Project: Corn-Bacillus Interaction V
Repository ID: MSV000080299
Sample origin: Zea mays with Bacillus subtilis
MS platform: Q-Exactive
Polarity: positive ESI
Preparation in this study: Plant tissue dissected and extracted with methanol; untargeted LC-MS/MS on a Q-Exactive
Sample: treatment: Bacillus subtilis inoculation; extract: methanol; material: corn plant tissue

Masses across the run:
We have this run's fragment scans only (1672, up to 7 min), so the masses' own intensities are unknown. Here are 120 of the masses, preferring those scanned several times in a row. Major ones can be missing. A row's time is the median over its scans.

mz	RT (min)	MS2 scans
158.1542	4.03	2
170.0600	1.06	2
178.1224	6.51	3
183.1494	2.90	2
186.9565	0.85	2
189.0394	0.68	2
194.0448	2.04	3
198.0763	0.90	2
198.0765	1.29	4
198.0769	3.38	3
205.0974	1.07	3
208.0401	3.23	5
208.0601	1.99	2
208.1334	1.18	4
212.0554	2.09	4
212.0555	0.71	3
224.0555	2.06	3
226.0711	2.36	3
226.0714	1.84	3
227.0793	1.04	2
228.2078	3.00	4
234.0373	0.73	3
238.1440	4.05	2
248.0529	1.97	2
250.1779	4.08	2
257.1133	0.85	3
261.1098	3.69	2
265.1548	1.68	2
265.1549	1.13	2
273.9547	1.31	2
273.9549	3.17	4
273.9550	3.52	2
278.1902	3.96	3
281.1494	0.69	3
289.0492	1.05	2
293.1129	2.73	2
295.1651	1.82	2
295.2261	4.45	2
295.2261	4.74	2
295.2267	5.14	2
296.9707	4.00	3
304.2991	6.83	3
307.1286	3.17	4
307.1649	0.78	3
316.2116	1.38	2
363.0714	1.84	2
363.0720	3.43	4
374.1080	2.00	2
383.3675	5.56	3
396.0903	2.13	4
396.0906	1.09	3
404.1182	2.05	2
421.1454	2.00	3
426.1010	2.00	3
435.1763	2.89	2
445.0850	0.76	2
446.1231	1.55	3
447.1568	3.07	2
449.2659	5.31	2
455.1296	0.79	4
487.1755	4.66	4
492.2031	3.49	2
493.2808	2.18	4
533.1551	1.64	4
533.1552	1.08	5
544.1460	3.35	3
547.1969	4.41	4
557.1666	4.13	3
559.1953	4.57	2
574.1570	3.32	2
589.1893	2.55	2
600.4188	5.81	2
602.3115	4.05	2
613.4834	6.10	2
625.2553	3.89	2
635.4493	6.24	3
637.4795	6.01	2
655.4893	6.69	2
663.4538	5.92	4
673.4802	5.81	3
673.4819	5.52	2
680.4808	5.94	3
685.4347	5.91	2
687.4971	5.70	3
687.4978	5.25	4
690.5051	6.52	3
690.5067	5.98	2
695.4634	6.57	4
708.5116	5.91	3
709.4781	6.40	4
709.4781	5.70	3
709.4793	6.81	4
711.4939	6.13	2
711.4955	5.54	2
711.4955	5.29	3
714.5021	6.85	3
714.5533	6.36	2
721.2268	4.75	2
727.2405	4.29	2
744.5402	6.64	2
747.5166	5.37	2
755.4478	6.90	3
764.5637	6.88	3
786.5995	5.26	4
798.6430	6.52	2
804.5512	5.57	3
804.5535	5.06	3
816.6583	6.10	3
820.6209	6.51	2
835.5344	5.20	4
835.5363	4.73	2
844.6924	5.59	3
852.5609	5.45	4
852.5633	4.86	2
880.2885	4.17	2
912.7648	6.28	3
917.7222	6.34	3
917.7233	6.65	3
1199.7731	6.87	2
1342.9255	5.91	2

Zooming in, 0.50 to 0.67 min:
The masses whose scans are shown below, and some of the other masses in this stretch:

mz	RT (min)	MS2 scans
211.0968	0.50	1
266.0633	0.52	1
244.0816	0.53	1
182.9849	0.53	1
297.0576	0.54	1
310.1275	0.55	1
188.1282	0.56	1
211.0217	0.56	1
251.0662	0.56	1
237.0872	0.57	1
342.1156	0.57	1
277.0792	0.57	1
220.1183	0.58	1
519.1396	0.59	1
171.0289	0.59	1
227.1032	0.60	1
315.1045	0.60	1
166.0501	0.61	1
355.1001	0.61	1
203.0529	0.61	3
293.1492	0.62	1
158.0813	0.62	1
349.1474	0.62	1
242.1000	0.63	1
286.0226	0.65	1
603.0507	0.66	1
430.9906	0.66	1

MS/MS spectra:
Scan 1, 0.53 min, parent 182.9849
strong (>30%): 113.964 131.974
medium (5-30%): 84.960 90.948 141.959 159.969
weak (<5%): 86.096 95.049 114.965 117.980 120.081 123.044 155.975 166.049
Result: Reads as inorganic or metal-containing ion.

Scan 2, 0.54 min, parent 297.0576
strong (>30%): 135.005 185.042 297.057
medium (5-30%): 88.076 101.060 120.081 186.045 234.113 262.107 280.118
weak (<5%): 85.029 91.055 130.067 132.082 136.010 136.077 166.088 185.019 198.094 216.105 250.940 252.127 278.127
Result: Likely formula C11H14O8 ([M+Na]+, ion C11H14NaO8+). This scan alone may not settle the call.
Ranked candidates for C11H14O8 [M+Na]+: Erigeroside, O=c1ccocc1OC1OC(CO)C(O)C(O)C1O 12%; O=C(OC1OC(CO)C(O)C(O)C1O)c1ccco1 (in silico) 5%; something else 83%
Peak assignments: 101.060 C5H9O2+; 135.005 C5H4NaO3+; 185.042 C6H10NaO5+; 297.057 precursor

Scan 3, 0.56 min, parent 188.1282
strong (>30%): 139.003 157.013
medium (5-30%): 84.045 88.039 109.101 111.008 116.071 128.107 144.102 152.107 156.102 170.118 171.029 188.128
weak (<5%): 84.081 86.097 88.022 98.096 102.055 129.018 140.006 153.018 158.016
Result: Best ion formula, uncertain: C9H18NO3+. Much of the strong signal is not assigned to this ion.

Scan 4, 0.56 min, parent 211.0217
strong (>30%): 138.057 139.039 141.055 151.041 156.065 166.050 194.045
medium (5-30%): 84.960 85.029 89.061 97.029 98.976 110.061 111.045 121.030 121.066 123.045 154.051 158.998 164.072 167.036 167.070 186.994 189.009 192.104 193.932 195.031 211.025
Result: Ion formula C7H8NaO6+; adduct and structure open. Another ion of the same compound would help confirm this. Much of the strong signal is not assigned to this ion.

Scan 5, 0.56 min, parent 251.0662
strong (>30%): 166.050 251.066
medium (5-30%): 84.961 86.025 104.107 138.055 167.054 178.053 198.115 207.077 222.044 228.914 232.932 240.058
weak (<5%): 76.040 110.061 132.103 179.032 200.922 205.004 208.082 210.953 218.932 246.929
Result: Mass differences fit CO2 to 207.077. Low-mass fragments fit 86.025 C3H4NO2+. Tentative formulas, best first: C11H11N2O5+ 0.25.

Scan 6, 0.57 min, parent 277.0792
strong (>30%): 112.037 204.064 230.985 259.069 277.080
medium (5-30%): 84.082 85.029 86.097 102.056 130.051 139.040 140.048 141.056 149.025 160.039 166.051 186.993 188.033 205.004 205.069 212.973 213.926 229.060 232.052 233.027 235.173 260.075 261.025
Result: Best ion formula, uncertain: C11H14N2NaO5+. Another ion of the same compound would help confirm this.
Peak assignments: 84.082 C5H10N+; 85.029 C4H5O2+; 86.097 C5H12N+; 102.056 C4H8NO2+; 112.037 C3H7NNaO2+; 130.051 C5H8NO3+; 140.048 C8H7NNa+; 160.039 C9H6NO2+; 204.064 C9H11NNaO3+; 259.069 C11H12N2NaO4+; 277.080 precursor

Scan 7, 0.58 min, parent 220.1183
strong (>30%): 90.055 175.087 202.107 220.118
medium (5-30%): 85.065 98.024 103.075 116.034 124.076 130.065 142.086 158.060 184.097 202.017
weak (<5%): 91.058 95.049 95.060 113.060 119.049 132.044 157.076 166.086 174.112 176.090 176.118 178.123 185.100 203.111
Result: Likely pantothenic acid, CC(C)(CO)C(O)C(=O)NCCC(=O)O (C9H17NO5, [M+H]+).
Ranked candidates for C9H17NO5 [M+H]+: pantothenic acid, CC(C)(CO)C(O)C(=O)NCCC(=O)O 88%; something else 12%
Peak assignments: 85.065 C5H9O+; 90.055 C3H8NO2+; 95.049 C6H7O+; 98.024 C4H4NO2+; 103.075 C5H11O2+ (*C(O)C(C)(C)CO); 116.034 C4H6NO3+ (*C(=O)NCCC(=O)O); 124.076 C7H10NO+; 130.065 C9H8N+; 132.044 C8H6NO+; 142.086 C7H12NO2+; 174.112 C8H16NO3+; 184.097 C9H14NO3+; 202.107 C9H16NO4+; 220.118 precursor

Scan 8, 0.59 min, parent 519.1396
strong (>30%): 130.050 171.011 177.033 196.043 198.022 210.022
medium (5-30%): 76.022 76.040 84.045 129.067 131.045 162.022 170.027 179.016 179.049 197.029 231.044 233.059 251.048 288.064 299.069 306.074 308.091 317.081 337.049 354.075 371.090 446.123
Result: Likely formula C19H26N4O11S ([M+H]+, ion C19H27N4O11S+).
Peak assignments: 76.022 C2H6NS+; 76.040 C2H6NO2+; 84.045 C4H6NO+; 130.050 C5H8NO3+; 131.045 C4H7N2O3+; 162.022 C5H8NO3S+; 170.027 C7H8NO2S+; 171.011 C7H7O3S+; 179.016 C9H7O2S+; 196.043 C9H10NO2S+; 197.029 C5H9O8+; 198.022 C8H8NO3S+; 210.022 C9H8NO3S+; 299.069 C12H15N2O5S+; 337.049 C14H13N2O6S+; 354.075 C14H16N3O6S+; 371.090 C15H19N2O7S+; 446.123 C17H24N3O9S+

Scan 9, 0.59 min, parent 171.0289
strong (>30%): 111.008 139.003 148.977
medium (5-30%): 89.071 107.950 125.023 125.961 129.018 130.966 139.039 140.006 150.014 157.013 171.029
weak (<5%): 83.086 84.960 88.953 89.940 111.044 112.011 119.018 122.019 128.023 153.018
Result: Likely formula C7H6O5 ([M+H]+, ion C7H7O5+).
Ranked candidates for C7H6O5 [M+H]+: methyl 2-(2,5-dioxofuran-3-yl)acetate, COC(=O)CC1=CC(=O)OC1=O 35%; something else 65%
Peak assignments: 111.008 C5H3O3+; 125.023 C6H5O3+; 129.018 C5H5O4+; 157.013 C6H5O5+; 171.029 precursor

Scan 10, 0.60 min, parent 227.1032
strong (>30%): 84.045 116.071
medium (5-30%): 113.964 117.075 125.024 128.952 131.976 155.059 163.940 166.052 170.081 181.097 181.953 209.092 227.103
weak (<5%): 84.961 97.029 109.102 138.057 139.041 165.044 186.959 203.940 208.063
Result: [M+H]+ of C10H14N2O4; a weak lead is PyroGlu-Pro, O=C1CCC(C(=O)N2CCCC2C(=O)O)N1 or something close to it. Class: Carboxylic acids and derivatives.
Ranked candidates for C10H14N2O4 [M+H]+: PyroGlu-Pro, O=C1CCC(C(=O)N2CCCC2C(=O)O)N1 20%; CC1=NC(C(=O)N2CCCC2C(=O)O)CO1 5%; something else 75%
Peak assignments: 84.045 C4H6NO+; 116.071 C5H10NO2+; 125.024 C6H5O3+; 170.081 C8H12NO3+; 181.097 C9H13N2O2+; 209.092 C10H13N2O3+; 227.103 precursor

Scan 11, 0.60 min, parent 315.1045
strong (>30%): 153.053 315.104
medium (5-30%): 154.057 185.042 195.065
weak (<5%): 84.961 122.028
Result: Likely formula C12H20O8 ([M+Na]+, ion C12H20NaO8+). This scan alone may not settle the call.
Peak assignments: 153.053 C6H10NaO3+; 185.042 C6H10NaO5+; 195.065 C10H11O4+; 315.104 precursor

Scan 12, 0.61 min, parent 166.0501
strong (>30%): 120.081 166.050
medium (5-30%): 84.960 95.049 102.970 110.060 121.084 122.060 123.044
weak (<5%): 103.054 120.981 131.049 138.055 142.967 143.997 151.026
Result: Best ion formula, uncertain: C8H8NO3+. This scan alone may not settle the call.

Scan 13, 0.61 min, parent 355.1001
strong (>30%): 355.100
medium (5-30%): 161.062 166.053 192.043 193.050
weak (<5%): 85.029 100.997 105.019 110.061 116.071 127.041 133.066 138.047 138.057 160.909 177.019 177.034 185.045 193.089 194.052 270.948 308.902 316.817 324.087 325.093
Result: [M+Na]+ of C14H20O9; a weak lead is Leonuriside A, COc1cc(O)cc(OC)c1OC1OC(CO)C(O)C(O)C1O or something close to it. Class: Organooxygen compounds.
Ranked candidates for C14H20O9 [M+Na]+: Leonuriside A, COc1cc(O)cc(OC)c1OC1OC(CO)C(O)C(O)C1O 18%; Koaburaside, COc1cc(OC2OC(CO)C(O)C(O)C2O)cc(OC)c1O 8%; something else 74%
Peak assignments: 85.029 C4H5O2+; 105.019 C3H5O4+; 177.019 C9H5O4+; 185.045 C8H9O5+; 192.043 C10H8O4+•; 193.050 C10H9O4+; 355.100 precursor

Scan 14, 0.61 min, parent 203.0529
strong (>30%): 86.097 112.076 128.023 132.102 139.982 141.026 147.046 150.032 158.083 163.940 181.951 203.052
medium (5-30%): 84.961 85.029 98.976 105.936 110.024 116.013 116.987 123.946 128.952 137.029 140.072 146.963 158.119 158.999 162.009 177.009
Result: Low-mass fragments fit 110.024 C5H4NO2+.

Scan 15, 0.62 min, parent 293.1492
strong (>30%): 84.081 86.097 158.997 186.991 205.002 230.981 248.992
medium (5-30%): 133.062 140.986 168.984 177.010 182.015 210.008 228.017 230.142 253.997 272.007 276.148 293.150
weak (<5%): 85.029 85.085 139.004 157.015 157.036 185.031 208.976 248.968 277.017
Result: Low-mass fragments fit 86.097 C5H12N+, 84.081 C5H10N+.

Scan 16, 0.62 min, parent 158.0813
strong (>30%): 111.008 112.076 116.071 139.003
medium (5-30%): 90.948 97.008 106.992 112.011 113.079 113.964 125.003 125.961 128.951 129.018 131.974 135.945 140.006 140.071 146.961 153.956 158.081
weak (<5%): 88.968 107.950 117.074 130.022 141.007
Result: [M+H]+ of C7H11NO3; a weak lead is N-acetylproline, CC(=O)N1CCCC1C(=O)O or something close to it. Much of the strong signal is not assigned to this ion.

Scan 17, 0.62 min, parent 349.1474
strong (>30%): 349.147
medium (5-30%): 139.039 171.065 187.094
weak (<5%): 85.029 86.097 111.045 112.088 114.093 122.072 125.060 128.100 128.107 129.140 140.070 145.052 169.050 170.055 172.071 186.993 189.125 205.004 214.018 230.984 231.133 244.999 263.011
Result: Mass differences fit C6H10O5 to 187.094. Low-mass fragments fit 129.140 C7H17N2+, 125.060 C7H9O2+, 86.097 C5H12N+.

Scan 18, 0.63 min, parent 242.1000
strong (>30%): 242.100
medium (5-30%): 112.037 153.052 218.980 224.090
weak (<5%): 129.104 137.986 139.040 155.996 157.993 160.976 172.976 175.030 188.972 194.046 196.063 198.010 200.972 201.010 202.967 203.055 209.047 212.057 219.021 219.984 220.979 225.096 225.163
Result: Comes out with scan 7, and the two masses fit one molecule, C9H17NO5, as [M+H]+ there and [M+Na]+ here. So this ion is probably C9H17NNaO5+.

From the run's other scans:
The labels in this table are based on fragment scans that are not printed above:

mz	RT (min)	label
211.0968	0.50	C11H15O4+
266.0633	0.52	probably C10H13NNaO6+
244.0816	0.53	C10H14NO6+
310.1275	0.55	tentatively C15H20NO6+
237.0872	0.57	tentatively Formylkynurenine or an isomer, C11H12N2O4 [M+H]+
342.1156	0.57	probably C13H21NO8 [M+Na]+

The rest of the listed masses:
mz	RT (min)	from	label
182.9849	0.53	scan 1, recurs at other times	probably an inorganic or metal-containing ion (perhaps background, or a peak's tail)
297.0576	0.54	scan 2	probably C11H14O8 [M+Na]+
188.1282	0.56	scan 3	tentatively C9H18NO3+ (the spectrum may be mixed)
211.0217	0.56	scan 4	probably C7H8NaO6+ (the spectrum may be mixed)
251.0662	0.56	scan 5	unknown
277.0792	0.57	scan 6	tentatively C11H14N2NaO5+
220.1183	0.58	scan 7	likely pantothenic acid, C9H17NO5 [M+H]+
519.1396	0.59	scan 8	probably C19H26N4O11S [M+H]+
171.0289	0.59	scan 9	probably C7H6O5 [M+H]+
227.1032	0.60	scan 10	tentatively PyroGlu-Pro or an isomer, C10H14N2O4 [M+H]+
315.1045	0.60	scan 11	probably C12H20O8 [M+Na]+
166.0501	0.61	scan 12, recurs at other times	tentatively C8H8NO3+ (perhaps background, or a peak's tail)
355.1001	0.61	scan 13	tentatively Leonuriside A or an isomer, C14H20O9 [M+Na]+
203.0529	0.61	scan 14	unknown
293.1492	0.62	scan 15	unknown
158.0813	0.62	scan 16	tentatively N-acetylproline or an isomer, C7H11NO3 [M+H]+ (the spectrum may be mixed)
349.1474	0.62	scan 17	unknown
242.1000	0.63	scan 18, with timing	probably [M+Na]+ of the molecule that gives 220.1183 (likely pantothenic acid)
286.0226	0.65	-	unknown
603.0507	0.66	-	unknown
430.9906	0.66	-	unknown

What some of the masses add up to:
- At 0.58 min, 2 masses probably come from one molecule, likely pantothenic acid (C9H17NO5): 220.1183 [M+H]+ and 242.1000 [M+Na]+.